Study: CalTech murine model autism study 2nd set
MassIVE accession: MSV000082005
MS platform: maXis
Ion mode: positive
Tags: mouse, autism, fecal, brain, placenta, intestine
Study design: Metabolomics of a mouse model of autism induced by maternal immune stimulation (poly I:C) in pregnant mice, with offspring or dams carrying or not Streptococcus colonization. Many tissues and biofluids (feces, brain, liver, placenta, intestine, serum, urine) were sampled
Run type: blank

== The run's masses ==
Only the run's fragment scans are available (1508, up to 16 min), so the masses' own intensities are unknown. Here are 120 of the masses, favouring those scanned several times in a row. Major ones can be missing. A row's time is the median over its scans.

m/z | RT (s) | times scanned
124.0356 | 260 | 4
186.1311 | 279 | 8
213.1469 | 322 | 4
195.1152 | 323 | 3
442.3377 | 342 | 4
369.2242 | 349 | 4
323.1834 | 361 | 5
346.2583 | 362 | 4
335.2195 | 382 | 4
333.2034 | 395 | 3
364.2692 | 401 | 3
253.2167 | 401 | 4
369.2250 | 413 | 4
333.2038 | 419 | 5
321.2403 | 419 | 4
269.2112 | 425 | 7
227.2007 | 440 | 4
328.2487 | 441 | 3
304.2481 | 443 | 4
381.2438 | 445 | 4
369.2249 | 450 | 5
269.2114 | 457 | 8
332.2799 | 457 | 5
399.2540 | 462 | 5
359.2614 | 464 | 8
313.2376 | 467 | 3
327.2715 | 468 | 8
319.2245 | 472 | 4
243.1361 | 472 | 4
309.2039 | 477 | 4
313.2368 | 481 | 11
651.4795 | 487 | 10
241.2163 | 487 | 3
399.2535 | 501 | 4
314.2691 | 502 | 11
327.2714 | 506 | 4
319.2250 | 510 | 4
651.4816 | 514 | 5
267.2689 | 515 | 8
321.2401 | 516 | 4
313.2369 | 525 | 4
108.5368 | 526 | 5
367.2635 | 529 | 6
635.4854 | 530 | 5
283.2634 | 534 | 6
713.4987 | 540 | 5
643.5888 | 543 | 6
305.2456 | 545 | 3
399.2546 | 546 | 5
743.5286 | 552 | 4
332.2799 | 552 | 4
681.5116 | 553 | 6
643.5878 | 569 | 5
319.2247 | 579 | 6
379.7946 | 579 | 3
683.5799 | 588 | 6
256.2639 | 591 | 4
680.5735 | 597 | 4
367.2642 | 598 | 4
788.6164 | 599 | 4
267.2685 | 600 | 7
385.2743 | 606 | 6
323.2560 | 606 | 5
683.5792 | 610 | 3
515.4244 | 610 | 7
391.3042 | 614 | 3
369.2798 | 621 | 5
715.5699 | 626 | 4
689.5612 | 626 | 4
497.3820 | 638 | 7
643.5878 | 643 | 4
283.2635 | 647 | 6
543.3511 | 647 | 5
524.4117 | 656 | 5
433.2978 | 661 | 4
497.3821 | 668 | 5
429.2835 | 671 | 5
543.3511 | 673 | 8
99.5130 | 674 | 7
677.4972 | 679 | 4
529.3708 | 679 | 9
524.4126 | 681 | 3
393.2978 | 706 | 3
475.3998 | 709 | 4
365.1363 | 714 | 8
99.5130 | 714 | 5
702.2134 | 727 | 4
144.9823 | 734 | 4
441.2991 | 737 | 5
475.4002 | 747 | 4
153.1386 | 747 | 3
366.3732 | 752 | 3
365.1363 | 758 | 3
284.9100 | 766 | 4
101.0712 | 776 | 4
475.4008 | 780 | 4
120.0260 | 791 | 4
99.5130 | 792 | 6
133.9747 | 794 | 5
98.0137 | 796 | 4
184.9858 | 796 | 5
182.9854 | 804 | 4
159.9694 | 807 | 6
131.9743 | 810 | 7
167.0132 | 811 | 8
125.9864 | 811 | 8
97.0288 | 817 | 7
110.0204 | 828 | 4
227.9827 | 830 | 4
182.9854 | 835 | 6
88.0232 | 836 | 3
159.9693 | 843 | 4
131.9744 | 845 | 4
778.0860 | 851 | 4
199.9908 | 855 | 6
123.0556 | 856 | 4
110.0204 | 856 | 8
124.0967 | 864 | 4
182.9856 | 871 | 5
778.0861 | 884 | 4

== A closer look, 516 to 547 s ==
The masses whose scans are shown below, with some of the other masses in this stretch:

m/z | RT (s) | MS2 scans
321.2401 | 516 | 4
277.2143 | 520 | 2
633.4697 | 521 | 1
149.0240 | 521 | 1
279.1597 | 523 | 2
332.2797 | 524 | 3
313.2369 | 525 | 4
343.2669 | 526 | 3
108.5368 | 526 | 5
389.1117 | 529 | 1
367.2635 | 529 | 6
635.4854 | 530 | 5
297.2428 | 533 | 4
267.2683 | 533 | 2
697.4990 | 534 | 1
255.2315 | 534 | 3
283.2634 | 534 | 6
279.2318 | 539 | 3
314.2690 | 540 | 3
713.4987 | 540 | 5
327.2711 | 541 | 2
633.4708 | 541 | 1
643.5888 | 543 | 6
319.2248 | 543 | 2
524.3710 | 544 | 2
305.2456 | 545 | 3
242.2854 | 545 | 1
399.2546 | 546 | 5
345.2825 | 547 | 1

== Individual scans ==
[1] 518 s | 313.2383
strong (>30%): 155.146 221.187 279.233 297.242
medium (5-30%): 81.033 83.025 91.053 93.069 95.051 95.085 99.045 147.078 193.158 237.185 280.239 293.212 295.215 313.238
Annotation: Best ion formula, uncertain: C18H33O4+.

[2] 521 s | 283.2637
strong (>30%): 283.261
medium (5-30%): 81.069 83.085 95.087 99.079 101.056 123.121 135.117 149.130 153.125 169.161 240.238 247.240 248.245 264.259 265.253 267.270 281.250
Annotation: Composition C18H35O2+; not identified further.

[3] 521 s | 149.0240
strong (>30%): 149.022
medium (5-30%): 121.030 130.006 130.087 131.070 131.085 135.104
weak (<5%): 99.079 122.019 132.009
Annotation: Best ion formula, uncertain: C8H5O3+.

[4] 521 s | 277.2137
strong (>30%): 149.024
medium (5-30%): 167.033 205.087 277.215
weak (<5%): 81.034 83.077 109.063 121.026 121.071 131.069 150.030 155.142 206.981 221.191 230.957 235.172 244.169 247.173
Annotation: Best ion formula, uncertain: C16H30NaO2+. Another ion of the same compound would help confirm this. Some main peaks are unassigned, so the spectrum may be mixed.

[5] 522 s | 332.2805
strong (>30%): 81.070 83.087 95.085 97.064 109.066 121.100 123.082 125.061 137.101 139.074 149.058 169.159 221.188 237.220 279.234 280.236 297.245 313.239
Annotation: Best ion formula, uncertain: C18H38NO4+. This spectrum alone may not be enough to confirm it.

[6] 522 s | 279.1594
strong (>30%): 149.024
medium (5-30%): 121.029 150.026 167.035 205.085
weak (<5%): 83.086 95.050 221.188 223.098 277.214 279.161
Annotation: C16H23O4+; most likely C16H22O4 as [M+H]+. No structure assigned. (p = 0.98).
Assigned peaks:
m/z 279.161 precursor
m/z 205.085 C12H13O3+ (C4H10O lost)
m/z 167.035 C8H7O4+ (C8H16 lost)
m/z 149.024 C8H5O3+ (C8H18O lost)
m/z 121.029 C7H5O2+ (C9H18O2 lost)

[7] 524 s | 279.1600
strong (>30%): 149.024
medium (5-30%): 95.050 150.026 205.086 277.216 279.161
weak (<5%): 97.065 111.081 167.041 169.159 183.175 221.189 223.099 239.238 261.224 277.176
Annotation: C16H23O4+; most likely C16H22O4 as [M+H]+. No structure assigned. (p = 0.96). Class: Benzene and substituted derivatives.
Assigned peaks:
m/z 279.161 precursor
m/z 205.086 C12H13O3+ (C4H10O lost)
m/z 149.024 C8H5O3+ (C8H18O lost)
m/z 97.065 C6H9O+ (C10H14O3 lost)
m/z 95.050 C6H7O+ (C10H16O3 lost)
Candidates for C16H22O4 [M+H]+, with the chance of each:
24% Dibutyl phthalate, CCCCOC(=O)c1ccccc1C(=O)OCCCC
10% Butyl isobutyl phthalate, CCCCOC(=O)c1ccccc1C(=O)OCC(C)C
5% Diisobutyl phthalate, CC(C)COC(=O)c1ccccc1C(=O)OCC(C)C
3% Octyl hydrogen phthalate, CCCCCCCCOC(=O)c1ccccc1C(=O)O
58% not listed

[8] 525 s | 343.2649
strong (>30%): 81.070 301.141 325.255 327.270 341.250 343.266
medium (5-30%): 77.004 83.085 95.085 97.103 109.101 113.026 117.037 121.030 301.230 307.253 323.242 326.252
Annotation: Best ion formula, uncertain: C23H35O2+.

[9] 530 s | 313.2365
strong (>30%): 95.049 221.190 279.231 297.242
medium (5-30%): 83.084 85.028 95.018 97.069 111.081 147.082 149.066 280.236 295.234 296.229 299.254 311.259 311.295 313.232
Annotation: Best ion formula, uncertain: C18H33O4+.

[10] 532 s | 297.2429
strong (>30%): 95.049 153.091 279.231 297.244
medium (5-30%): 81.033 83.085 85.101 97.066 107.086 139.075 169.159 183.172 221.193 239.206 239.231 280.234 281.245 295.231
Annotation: Composition C18H33O3+; not identified further. (p = 1.00).
Assigned peaks:
m/z 297.244 precursor
m/z 279.231 C18H31O2+ (H2O lost)
m/z 169.159 C11H21O+ (C7H12O2 lost)
m/z 153.091 C9H13O2+ (C9H20O lost)
m/z 139.075 C8H11O2+ (C10H22O lost)
m/z 107.086 C8H11+ (C10H22O3 lost)
m/z 97.066 C6H9O+
m/z 95.049 C6H7O+
m/z 85.101 C6H13+
m/z 83.085 C6H11+
m/z 81.033 C5H5O+

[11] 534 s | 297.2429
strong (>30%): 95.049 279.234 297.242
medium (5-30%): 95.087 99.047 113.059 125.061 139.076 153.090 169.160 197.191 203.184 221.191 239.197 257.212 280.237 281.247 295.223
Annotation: Composition C18H33O3+; not identified further. (p = 1.00).
Assigned peaks:
m/z 297.242 precursor
m/z 279.234 C18H31O2+ (H2O lost)
m/z 257.212 C15H29O3+ (C3H4 lost)
m/z 221.191 C15H25O+ (C3H8O2 lost)
m/z 197.191 C13H25O+ (C5H8O2 lost)
m/z 169.160 C11H21O+ (C7H12O2 lost)
m/z 153.090 C9H13O2+ (C9H20O lost)
m/z 139.076 C8H11O2+ (C10H22O lost)
m/z 125.061 C7H9O2+ (C11H24O lost)
m/z 113.059 C6H9O2+ (C12H24O lost)
m/z 95.049 C6H7O+

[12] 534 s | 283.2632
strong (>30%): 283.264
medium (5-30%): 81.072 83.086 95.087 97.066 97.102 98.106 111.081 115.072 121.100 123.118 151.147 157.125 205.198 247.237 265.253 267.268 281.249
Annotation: Composition C18H35O2+; not identified further.

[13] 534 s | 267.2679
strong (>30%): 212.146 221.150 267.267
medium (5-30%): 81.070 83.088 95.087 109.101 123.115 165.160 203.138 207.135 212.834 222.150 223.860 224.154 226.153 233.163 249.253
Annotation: Composition C18H35O+; not identified further. A better scan would help confirm this. Some main peaks are unassigned, so the spectrum may be mixed.

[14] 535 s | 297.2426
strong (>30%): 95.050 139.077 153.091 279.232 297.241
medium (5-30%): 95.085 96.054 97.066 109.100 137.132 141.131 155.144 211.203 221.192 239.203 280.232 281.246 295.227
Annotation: C18H33O3+; most likely C18H32O3 as [M+H]+. No structure assigned. (p = 0.83).
Assigned peaks:
m/z 297.241 precursor
m/z 279.232 C18H31O2+ (H2O lost)
m/z 239.203 C15H27O2+ (C3H6O lost)
m/z 221.192 C15H25O+ (C3H8O2 lost)
m/z 155.144 C10H19O+ (C8H14O2 lost)
m/z 153.091 C9H13O2+ (C9H20O lost)
m/z 137.132 C10H17+ (C8H16O3 lost)
m/z 109.100 C8H13+ (C10H20O3 lost)
m/z 97.066 C6H9O+
m/z 95.085 C7H11+
m/z 95.050 C6H7O+

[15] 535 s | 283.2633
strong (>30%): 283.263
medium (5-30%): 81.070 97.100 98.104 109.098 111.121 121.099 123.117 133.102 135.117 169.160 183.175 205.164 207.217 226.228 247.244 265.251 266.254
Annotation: Composition C18H35O2+; not identified further.

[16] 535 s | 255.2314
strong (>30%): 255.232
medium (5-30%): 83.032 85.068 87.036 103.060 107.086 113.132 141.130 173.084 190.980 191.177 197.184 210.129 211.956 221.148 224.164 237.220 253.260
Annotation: A weak lead: FA 16:1, C16H30O2, [M+H]+.

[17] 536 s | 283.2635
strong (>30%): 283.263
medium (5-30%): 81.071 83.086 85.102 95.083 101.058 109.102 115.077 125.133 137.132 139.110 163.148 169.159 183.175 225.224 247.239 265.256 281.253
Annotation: Composition C18H35O2+; not identified further.

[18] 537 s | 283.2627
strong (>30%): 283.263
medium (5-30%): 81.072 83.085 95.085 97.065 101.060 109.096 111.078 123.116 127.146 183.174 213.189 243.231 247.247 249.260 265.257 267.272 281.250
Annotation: Composition C18H35O2+; not identified further.

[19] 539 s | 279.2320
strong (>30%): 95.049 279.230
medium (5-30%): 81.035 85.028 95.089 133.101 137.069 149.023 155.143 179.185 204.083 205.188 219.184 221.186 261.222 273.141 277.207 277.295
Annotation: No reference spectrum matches. No confident formula. Mass differences fit H2O to 261.222. Small ions: 133.101 C10H13+, 85.028 C4H5O2+.

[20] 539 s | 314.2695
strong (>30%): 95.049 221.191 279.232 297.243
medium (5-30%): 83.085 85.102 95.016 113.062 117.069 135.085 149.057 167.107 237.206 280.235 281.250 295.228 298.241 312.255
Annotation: Composition C18H36NO3+; not identified further. (p = 0.99).
Assigned peaks:
m/z 297.243 C18H33O3+ (NH3 lost)
m/z 279.232 C18H31O2+ (H2O + NH3 lost)
m/z 221.191 C15H25O+
m/z 167.107 C10H15O2+
m/z 117.069 C9H9+
m/z 95.049 C6H7O+
m/z 85.102 C6H13+
m/z 83.085 C6H11+

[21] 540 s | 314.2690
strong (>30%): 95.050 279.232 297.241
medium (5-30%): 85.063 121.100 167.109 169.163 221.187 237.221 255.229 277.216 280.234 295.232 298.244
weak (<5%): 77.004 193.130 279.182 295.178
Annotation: Composition C18H36NO3+; not identified further.

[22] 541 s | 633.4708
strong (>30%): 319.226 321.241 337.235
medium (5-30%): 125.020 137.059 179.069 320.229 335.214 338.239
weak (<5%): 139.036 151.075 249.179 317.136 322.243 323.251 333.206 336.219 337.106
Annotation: Best ion formula, uncertain: C36H66NaO7+. A better scan would help confirm this. (p = 0.69).
Assigned peaks:
m/z 337.235 C18H34NaO4+
m/z 179.069 C8H12NaO3+
m/z 137.059 C8H9O2+
m/z 125.020 C4H6NaO3+

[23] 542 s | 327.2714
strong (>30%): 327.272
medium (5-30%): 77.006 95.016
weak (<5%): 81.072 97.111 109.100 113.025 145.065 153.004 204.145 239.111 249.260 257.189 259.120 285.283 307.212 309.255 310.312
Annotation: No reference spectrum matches. No confident formula.

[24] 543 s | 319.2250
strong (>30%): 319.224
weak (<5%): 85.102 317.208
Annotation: Composition C18H32NaO3+; not identified further. Another ion of the same compound would help confirm this.

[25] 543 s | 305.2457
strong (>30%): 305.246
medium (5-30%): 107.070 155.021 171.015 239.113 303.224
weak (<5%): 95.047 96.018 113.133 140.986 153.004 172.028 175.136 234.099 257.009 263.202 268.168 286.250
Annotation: Best ion formula, uncertain: C18H34NaO2+. Another ion of the same compound would help confirm this.

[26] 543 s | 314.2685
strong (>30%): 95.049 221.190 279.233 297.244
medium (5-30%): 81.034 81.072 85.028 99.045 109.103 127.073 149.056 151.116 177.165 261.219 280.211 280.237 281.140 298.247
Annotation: Composition C18H36NO3+; not identified further. (p = 0.98).
Assigned peaks:
m/z 297.244 C18H33O3+ (NH3 lost)
m/z 279.233 C18H31O2+ (H2O + NH3 lost)
m/z 221.190 C15H25O+
m/z 99.045 C5H7O2+
m/z 95.049 C6H7O+
m/z 85.028 C4H5O2+
m/z 81.034 C5H5O+

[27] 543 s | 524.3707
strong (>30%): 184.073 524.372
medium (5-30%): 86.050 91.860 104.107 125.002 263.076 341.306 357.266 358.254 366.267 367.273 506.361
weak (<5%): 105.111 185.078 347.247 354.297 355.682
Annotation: [M+H]+ of LPC 18:0, C26H54NO7P (rule-based lipid annotation).
Assigned peaks:
m/z 524.372 precursor
m/z 506.361 C26H53NO6P+ (H2O lost)
m/z 341.306 C21H41O3+ (C5H14NO4P lost)
m/z 184.073 C5H15NO4P+
m/z 104.107 C5H14NO+

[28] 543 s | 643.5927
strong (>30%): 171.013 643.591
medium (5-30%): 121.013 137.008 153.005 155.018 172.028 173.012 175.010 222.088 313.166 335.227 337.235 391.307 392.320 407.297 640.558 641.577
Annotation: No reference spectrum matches. No confident formula.

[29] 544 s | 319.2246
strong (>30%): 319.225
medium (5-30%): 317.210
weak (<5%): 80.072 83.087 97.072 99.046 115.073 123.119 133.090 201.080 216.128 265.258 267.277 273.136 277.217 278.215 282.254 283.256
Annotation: Composition C18H32NaO3+; not identified further. Another ion of the same compound would help confirm this.

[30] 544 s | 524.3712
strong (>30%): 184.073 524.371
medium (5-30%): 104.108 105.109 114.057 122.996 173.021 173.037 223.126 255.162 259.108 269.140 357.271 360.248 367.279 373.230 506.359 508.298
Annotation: Level 3: LPC 18:0 | C26H54NO7P | [M+H]+. The spectrum gives chain length, not branching or attachment site.
Assigned peaks:
m/z 524.371 precursor
m/z 506.359 C26H53NO6P+ (H2O lost)
m/z 255.162 C17H21NO+•
m/z 184.073 C5H15NO4P+
m/z 173.037 C7H10O3P+
m/z 173.021 C3H10O6P+
m/z 104.108 C5H14NO+

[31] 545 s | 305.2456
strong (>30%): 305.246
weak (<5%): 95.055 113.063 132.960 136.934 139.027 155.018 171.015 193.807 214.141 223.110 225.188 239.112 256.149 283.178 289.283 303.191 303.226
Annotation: Best ion formula, uncertain: C18H34NaO2+. Another ion of the same compound would help confirm this.

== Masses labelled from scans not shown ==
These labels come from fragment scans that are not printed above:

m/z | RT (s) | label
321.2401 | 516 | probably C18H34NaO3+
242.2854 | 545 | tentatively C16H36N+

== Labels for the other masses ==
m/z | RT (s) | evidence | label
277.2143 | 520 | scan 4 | tentatively C16H30NaO2+ (the spectrum may be mixed)
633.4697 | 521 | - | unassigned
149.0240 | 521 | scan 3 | tentatively C8H5O3+
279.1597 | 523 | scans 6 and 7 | probably C16H22O4 [M+H]+
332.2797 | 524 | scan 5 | tentatively C18H38NO4+
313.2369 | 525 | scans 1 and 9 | tentatively C18H33O4+
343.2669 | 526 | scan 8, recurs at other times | tentatively C23H35O2+ (perhaps background, or a peak's tail)
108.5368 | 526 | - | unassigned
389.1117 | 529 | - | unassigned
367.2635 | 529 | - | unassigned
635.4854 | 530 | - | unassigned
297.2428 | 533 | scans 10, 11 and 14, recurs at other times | probably C18H32O3 [M+H]+ (perhaps background, or a peak's tail)
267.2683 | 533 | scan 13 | probably C18H35O+ (the spectrum may be mixed)
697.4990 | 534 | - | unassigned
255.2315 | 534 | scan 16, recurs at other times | tentatively FA 16:1, C16H30O2 [M+H]+ (perhaps background, or a peak's tail)
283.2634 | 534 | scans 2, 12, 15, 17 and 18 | probably C18H35O2+
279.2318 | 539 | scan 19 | unassigned
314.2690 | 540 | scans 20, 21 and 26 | C18H36NO3+
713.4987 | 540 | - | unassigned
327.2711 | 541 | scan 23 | unassigned
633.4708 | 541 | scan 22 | tentatively C36H66NaO7+
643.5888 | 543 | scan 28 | unassigned
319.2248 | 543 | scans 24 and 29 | probably C18H32NaO3+
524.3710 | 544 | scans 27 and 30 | LPC 18:0, C26H54NO7P [M+H]+
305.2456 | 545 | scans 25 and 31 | tentatively C18H34NaO2+
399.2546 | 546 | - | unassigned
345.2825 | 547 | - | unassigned